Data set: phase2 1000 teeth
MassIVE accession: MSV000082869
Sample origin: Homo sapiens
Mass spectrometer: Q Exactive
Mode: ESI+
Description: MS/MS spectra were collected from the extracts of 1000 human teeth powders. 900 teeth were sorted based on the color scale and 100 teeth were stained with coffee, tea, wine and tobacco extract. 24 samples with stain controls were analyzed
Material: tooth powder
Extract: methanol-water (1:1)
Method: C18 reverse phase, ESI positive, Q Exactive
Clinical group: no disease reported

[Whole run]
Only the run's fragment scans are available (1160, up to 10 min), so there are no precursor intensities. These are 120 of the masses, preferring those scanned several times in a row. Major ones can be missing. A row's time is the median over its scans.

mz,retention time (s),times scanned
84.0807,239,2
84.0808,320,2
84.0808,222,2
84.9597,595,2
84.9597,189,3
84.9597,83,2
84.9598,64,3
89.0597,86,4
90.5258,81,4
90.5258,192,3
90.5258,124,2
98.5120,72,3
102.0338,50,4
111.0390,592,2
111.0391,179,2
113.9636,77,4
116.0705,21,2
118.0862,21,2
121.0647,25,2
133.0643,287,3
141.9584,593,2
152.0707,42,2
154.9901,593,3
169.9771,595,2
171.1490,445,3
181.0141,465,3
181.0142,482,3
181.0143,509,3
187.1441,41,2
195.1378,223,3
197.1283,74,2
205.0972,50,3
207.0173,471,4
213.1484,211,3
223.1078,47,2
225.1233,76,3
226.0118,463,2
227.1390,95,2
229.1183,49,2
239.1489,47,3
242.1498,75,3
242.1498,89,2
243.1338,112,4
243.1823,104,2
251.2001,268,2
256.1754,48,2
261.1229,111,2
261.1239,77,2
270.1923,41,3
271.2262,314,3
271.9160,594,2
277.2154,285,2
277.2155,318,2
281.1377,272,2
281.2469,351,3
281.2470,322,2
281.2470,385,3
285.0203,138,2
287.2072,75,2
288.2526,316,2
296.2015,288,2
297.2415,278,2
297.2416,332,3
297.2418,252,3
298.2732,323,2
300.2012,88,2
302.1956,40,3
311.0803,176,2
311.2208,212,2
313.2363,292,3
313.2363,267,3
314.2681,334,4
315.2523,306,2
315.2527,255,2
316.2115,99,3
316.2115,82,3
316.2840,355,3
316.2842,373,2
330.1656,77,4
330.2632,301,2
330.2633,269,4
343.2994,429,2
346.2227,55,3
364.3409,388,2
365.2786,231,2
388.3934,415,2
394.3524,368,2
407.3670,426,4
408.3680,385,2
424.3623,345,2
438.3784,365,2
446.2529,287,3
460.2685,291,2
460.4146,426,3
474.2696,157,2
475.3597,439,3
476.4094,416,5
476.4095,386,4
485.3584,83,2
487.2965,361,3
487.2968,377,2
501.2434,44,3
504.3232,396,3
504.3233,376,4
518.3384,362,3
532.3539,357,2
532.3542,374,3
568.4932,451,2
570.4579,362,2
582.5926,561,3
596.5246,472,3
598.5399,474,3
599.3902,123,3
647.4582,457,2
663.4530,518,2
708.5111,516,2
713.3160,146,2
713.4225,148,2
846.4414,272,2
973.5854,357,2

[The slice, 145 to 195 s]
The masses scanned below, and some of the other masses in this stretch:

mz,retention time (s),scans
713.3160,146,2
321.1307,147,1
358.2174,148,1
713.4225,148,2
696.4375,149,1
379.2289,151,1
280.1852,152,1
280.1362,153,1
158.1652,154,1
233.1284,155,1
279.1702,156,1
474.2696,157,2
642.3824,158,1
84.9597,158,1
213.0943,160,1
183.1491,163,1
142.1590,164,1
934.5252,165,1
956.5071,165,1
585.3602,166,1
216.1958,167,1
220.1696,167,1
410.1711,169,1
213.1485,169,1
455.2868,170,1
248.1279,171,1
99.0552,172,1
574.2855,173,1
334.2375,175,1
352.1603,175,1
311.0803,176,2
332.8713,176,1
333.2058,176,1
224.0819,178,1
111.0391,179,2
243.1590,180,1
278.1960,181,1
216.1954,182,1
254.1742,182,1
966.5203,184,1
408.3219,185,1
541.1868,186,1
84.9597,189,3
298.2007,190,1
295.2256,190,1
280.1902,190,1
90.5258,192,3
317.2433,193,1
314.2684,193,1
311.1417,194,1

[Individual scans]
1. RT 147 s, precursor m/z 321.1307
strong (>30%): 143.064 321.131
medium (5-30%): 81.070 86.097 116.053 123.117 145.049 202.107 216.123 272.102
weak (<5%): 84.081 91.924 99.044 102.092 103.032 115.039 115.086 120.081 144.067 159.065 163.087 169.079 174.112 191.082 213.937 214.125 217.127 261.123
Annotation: Fragments with one fitting formula: 123.117 C9H15+, 120.081 C8H10N+, 86.097 C5H12N+, 84.081 C5H10N+, 81.070 C6H9+. Possible markers: 86.097 (leucine or isoleucine immonium). Formula: undetermined. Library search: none.

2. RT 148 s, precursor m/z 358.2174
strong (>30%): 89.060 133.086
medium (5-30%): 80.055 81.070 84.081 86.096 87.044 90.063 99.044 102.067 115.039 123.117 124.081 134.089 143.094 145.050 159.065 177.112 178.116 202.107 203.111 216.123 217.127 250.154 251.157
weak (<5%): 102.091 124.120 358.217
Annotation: Fragments with one fitting formula: 133.086 C6H13O3+, 123.117 C9H15+, 115.039 C5H7O3+, 99.044 C5H7O2+, 89.060 C4H9O2+, 87.044 C4H7O2+, 86.096 C5H12N+, 84.081 C5H10N+, 81.070 C6H9+. Possible markers: 133.086 (polyethylene glycol unit), 89.060 (polyethylene glycol unit). Formula: undetermined. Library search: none.

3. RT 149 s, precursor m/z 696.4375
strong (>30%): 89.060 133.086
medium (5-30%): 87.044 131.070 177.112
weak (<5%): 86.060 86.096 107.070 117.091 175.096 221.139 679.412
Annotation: [M+NH4]+ of C30H62O16, probably HO-PEG15-OH, OCCOCCOCCOCCOCCOCCOCCOCCOCCOCCOCCOCCOCCOCCOCCO. Confidence 0.89.
Annotated peaks:
87.044 C4H7O2+
89.060 C4H9O2+ (*CCOCCO)
131.070 C6H11O3+
133.086 C6H13O3+ (*CCOCCOCCO)
177.112 C8H17O4+ (*CCOCCOCCOCCO)
Ranked candidates for C30H62O16 [M+NH4]+:
0.89 HO-PEG15-OH, OCCOCCOCCOCCOCCOCCOCCOCCOCCOCCOCCOCCOCCOCCOCCO
0.11 none of these

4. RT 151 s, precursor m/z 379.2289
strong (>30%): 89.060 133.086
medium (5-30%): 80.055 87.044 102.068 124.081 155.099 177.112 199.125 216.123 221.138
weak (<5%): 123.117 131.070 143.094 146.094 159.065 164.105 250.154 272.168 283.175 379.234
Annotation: Fragments with one fitting formula: 133.086 C6H13O3+, 89.060 C4H9O2+, 87.044 C4H7O2+. Possible markers: 133.086 (polyethylene glycol unit), 89.060 (polyethylene glycol unit). Formula: undetermined. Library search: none.

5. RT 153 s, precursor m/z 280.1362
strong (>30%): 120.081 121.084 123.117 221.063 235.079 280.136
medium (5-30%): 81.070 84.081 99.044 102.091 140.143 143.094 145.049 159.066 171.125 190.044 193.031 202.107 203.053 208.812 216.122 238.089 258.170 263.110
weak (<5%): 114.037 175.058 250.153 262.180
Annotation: Losses from the precursor: NH3 to 263.110, C3H6 to 238.089, C2H7N to 235.079, C3H9N to 221.063. Ranked ion formulas (unconfirmed): C15H22NO2S+ 0.87. If right, neutral C15H21NO2S, [M+H]+. Under C15H22NO2S+: assigned product ions: 263.110 C15H19O2S+, 238.089 C12H16NO2S+, 235.079 C13H15O2S+, 221.063 C12H13O2S+, 203.053 C12H11OS+, 193.031 C10H9O2S+, 175.058 C11H11S+, 140.143 C9H18N+, 123.117 C9H15+, 120.081 C8H10N+, 102.091 C5H12NO+, 99.044 C5H7O2+, 84.081 C5H10N+, 81.070 C6H9+. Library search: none.

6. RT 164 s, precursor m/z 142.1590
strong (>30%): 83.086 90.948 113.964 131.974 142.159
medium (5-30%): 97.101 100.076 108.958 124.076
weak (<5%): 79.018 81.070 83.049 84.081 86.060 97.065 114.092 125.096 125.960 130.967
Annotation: Reads as inorganic or metal-containing ion. Confidence 0.80.

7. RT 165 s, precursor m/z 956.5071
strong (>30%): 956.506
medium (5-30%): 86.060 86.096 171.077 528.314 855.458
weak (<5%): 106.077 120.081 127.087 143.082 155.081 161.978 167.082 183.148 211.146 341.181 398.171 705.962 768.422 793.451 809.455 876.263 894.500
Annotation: Fragments with one fitting formula: 127.087 C6H11N2O+, 120.081 C8H10N+, 86.096 C5H12N+, 86.060 C4H8NO+. Possible markers: 86.096 (leucine or isoleucine immonium). Formula: undetermined. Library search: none.

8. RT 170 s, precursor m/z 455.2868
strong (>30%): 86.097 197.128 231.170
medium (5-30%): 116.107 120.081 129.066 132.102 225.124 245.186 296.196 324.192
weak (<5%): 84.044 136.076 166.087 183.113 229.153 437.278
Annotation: C22H39N4O6+; most likely C22H38N4O6 as [M+H]+. No structure assigned. Confidence 0.74.
Annotated peaks:
86.097 C5H12N+
116.107 C6H14NO+
120.081 C8H10N+
129.066 C5H9N2O2+
132.102 C6H14NO2+
197.128 C10H17N2O2+
225.124 C11H17N2O3+
231.170 C11H23N2O3+
245.186 C12H25N2O3+
296.196 C15H26N3O3+
324.192 C16H26N3O4+

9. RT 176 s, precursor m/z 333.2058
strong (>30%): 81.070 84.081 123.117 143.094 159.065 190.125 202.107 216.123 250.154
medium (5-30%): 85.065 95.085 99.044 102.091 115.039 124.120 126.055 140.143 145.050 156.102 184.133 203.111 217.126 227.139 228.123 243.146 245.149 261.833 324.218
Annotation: Fragments with one fitting formula: 156.102 C8H14NO2+, 140.143 C9H18N+, 126.055 C6H8NO2+, 123.117 C9H15+, 115.039 C5H7O3+, 102.091 C5H12NO+, 99.044 C5H7O2+, 95.085 C7H11+, 85.065 C5H9O+, 84.081 C5H10N+, 81.070 C6H9+. Possible markers: 84.081 (lysine or pipecolate immonium). Formula: undetermined. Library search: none.

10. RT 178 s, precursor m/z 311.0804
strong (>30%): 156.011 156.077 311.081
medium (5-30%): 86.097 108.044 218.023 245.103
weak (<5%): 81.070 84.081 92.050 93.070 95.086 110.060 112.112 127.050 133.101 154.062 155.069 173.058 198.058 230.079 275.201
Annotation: Sulfadimethoxine, C12H14N4O4S, [M+H]+, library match (level 2). SMILES COc1cc(NS(=O)(=O)c2ccc(N)cc2)nc(OC)n1.
Annotated peaks:
92.050 C6H6N+ (*c1ccc(N)cc1)
108.044 C6H6NO+
110.060 C6H8NO+
127.050 C5H7N2O2+
154.062 C6H8N3O2+ (*Nc1cc(OC)nc(OC)n1)
156.011 C6H6NO2S+ (*S(=O)(=O)c1ccc(N)cc1)
156.077 C6H10N3O2+ (*Nc1cc(OC)nc(OC)n1)
218.023 C6H8N3O4S+ (*S(=O)(=O)Nc1cc(OC)nc(OC)n1)
245.103 C12H13N4O2+
311.081 precursor

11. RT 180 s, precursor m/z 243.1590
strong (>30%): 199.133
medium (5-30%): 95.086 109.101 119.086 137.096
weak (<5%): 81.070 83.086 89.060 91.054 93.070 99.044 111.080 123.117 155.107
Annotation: Composition C13H23O4+; not identified further. Confidence 0.98.
Annotated peaks:
81.070 C6H9+
91.054 C7H7+
95.086 C7H11+
109.101 C8H13+
119.086 C9H11+
137.096 C9H13O+
155.107 C9H15O2+
199.133 C11H19O3+
Ranked candidates for C13H22O4 [M+H]+:
0.26 ethenyl 8-(1,3-dioxolan-2-yl)octanoate, C=COC(=O)CCCCCCCC1OCCO1
0.07 C=COCCOC(=O)CCCCCCCC=O (in silico)
0.04 O=C1CCCCCCC=COCCOCCO1 (in silico)
0.63 none of these

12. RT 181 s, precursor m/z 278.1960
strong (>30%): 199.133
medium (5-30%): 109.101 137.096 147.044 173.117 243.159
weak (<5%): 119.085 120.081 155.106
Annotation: C13H28NO5+; most likely C13H24O5 as [M+NH4]+. No structure assigned. Confidence 1.00.
Annotated peaks:
109.101 C8H13+
137.096 C9H13O+
173.117 C9H17O3+
199.133 C11H19O3+
243.159 C13H23O4+
Ranked candidates for C13H24O5 [M+NH4]+:
0.13 O=CCCCCCCCC(=O)OCCOCCO (in silico)
0.87 none of these

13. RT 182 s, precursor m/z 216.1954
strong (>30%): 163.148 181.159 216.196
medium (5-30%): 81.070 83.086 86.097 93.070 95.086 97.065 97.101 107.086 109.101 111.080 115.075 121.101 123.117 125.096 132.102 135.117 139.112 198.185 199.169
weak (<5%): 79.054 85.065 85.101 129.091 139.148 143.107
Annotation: Composition C12H26NO2+; not identified further. Confidence 1.00.
Annotated peaks:
81.070 C6H9+
83.086 C6H11+
85.065 C5H9O+
86.097 C5H12N+
93.070 C7H9+
95.086 C7H11+
97.065 C6H9O+
97.101 C7H13+
107.086 C8H11+
109.101 C8H13+
111.080 C7H11O+
115.075 C6H11O2+
121.101 C9H13+
123.117 C9H15+
129.091 C7H13O2+
132.102 C6H14NO2+
135.117 C10H15+
139.112 C9H15O+
163.148 C12H19+
181.159 C12H21O+
198.185 C12H24NO+
199.169 C12H23O2+
216.196 precursor

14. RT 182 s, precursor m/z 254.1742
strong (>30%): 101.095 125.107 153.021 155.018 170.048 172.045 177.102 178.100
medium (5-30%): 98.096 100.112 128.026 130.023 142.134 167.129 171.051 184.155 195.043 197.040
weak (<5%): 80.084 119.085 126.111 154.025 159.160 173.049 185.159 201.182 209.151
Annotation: Ion formula probably C14H24NO3+. A better scan would help confirm this. Much of the strong signal is not assigned to this ion.

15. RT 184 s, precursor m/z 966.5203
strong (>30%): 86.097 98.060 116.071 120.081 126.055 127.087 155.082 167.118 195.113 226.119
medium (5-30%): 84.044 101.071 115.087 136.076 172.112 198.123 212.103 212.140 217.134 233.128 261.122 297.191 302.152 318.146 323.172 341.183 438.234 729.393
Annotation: Fragments with one fitting formula: 172.112 C12H14N+, 155.082 C7H11N2O2+, 136.076 C8H10NO+, 127.087 C6H11N2O+, 126.055 C6H8NO2+, 120.081 C8H10N+, 116.071 C5H10NO2+, 115.087 C5H11N2O+, 101.071 C4H9N2O+, 98.060 C5H8NO+, 86.097 C5H12N+, 84.044 C4H6NO+. Possible markers: 120.081 (phenylalanine immonium), 86.097 (leucine or isoleucine immonium). Formula: undetermined. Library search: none.

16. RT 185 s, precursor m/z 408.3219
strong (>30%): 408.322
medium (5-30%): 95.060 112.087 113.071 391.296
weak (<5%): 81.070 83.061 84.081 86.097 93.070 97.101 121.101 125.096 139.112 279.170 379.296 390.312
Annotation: C23H42N3O3+; most likely C23H41N3O3 as [M+H]+. No structure assigned. Confidence 0.82.
Annotated peaks:
83.061 C4H7N2+
95.060 C5H7N2+
112.087 C5H10N3+
113.071 C5H9N2O+
121.101 C9H13+
139.112 C9H15O+
379.296 C22H39N2O3+
390.312 C23H40N3O2+
391.296 C23H39N2O3+
408.322 precursor
Ranked candidates for C23H41N3O3 [M+H]+:
0.11 O=C(O)CCCCCCCCCCCCCCCCC(=O)NCCc1cnc[nH]1 (in silico)
0.09 CCCCCCCCCCCCCCCCC(=O)NC(Cc1ncc[nH]1)C(=O)O
0.03 2-(heptadecanoylamino)-3-(1H-imidazol-5-yl)propanoic acid, CCCCCCCCCCCCCCCCC(=O)NC(Cc1cnc[nH]1)C(=O)O (in silico)
0.77 none of these

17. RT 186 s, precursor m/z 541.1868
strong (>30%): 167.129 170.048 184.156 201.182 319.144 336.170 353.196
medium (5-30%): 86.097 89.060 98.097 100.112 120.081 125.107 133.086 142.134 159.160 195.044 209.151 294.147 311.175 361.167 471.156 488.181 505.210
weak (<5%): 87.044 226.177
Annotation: Losses from the precursor: HCl to 505.210. Fragments with one fitting formula: 159.160 C7H19N4+, 142.134 C7H16N3+, 133.086 C6H13O3+, 125.107 C7H13N2+, 120.081 C8H10N+, 100.112 C6H14N+, 98.097 C6H12N+, 89.060 C4H9O2+, 86.097 C5H12N+. Formula: undetermined. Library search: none.

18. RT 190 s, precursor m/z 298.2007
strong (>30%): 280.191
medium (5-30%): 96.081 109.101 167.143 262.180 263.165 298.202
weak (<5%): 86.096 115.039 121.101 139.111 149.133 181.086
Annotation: Composition C16H28NO4+; not identified further. Confidence 1.00.
Annotated peaks:
96.081 C6H10N+
109.101 C8H13+
115.039 C5H7O3+
167.143 C11H19O+
262.180 C16H24NO2+
263.165 C16H23O3+
280.191 C16H26NO3+
298.202 precursor

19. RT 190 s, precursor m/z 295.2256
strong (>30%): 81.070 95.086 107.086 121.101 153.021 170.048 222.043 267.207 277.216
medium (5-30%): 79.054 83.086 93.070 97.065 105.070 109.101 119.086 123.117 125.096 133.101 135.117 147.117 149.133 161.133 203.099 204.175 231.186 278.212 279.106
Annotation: Losses from the precursor: H2O to 277.216. Fragments with one fitting formula: 161.133 C12H17+, 149.133 C11H17+, 147.117 C11H15+, 135.117 C10H15+, 133.101 C10H13+, 125.096 C8H13O+, 123.117 C9H15+, 121.101 C9H13+, 119.086 C9H11+, 109.101 C8H13+, 107.086 C8H11+, 105.070 C8H9+, 97.065 C6H9O+, 95.086 C7H11+, 93.070 C7H9+, 83.086 C6H11+, 81.070 C6H9+, 79.054 C6H7+. Formula: undetermined. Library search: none.

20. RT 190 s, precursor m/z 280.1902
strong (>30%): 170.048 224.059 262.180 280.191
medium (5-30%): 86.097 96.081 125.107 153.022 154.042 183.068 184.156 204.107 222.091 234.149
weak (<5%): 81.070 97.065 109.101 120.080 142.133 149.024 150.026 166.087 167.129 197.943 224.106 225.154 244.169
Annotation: Ion formula probably C16H26NO3+.

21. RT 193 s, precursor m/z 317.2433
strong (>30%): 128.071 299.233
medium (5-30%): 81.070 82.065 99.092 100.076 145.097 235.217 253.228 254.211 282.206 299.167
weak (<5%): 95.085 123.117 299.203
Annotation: C16H33N2O4+; most likely C16H32N2O4 as [M+H]+. No structure assigned. Confidence 0.82.
Annotated peaks:
81.070 C6H9+
82.065 C5H8N+
99.092 C5H11N2+
100.076 C5H10NO+
128.071 C6H10NO2+
145.097 C6H13N2O2+
235.217 C15H27N2+
253.228 C15H29N2O+
254.211 C15H28NO2+
282.206 C16H28NO3+
299.233 C16H31N2O3+
Ranked candidates for C16H32N2O4 [M+H]+:
0.13 CCCCCCCCCC(=O)NC(CCC(O)CN)C(=O)O (in silico)
0.09 CCCCCCCCCC(=O)NCC(O)CCC(N)C(=O)O (in silico)
0.78 none of these

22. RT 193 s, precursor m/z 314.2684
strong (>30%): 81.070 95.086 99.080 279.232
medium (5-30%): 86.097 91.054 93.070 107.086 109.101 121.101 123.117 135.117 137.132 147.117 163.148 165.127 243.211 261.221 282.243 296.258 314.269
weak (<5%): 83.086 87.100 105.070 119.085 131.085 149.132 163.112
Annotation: C18H36NO3+; most likely C18H32O3 as [M+NH4]+. No structure assigned. Confidence 0.96.
Annotated peaks:
81.070 C6H9+
91.054 C7H7+
93.070 C7H9+
95.086 C7H11+
99.080 C6H11O+
107.086 C8H11+
109.101 C8H13+
121.101 C9H13+
123.117 C9H15+
135.117 C10H15+
137.132 C10H17+
147.117 C11H15+
163.148 C12H19+
165.127 C11H17O+
243.211 C18H27+
261.221 C18H29O+
279.232 C18H31O2+
282.243 C17H32NO2+
296.258 C18H34NO2+
314.269 precursor

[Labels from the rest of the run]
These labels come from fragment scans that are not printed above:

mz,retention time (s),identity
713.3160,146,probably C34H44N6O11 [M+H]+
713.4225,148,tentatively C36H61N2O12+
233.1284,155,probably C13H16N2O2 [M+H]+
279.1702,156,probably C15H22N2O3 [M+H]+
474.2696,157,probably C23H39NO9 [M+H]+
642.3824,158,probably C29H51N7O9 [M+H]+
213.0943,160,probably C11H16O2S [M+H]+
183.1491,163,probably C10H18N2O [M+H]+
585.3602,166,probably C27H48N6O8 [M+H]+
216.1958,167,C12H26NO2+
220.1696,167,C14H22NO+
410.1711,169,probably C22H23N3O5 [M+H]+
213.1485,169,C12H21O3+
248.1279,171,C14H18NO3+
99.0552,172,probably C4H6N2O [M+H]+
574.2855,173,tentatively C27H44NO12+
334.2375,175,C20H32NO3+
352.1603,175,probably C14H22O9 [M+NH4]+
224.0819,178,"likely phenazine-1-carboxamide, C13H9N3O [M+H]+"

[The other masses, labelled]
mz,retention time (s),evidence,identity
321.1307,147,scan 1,unassigned
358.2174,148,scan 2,unassigned
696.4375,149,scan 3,"likely HO-PEG15-OH, C30H62O16 [M+NH4]+, usually a lab contaminant"
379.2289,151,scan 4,unassigned
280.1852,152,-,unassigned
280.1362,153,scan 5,unassigned
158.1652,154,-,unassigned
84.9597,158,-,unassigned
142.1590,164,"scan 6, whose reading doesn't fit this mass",unassigned
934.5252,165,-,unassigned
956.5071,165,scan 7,unassigned
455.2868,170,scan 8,probably C22H38N4O6 [M+H]+
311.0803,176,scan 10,"putatively Sulfadimethoxine, C12H14N4O4S [M+H]+, often an added standard"
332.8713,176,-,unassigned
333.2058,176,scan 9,unassigned
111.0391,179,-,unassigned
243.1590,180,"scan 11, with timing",probably [M+H-H2O]+ of the molecule that gives 278.1960 (C13H24O5)
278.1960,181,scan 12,probably C13H24O5 [M+NH4]+
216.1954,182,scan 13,C12H26NO2+
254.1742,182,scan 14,tentatively C14H24NO3+ (the spectrum may be mixed)
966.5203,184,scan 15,unassigned
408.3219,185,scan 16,probably C23H41N3O3 [M+H]+
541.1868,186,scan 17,unassigned
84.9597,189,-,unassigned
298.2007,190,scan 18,C16H28NO4+
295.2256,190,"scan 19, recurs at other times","unassigned (perhaps background, or a peak's tail)"
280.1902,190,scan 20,tentatively C16H26NO3+
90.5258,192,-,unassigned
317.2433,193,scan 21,probably C16H32N2O4 [M+H]+
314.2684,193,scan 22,probably C18H32O3 [M+NH4]+
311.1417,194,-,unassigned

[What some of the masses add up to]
- At 181 s, 2 masses probably come from one molecule, C13H24O5: 278.1960 [M+NH4]+ and 243.1590 [M+H-H2O]+.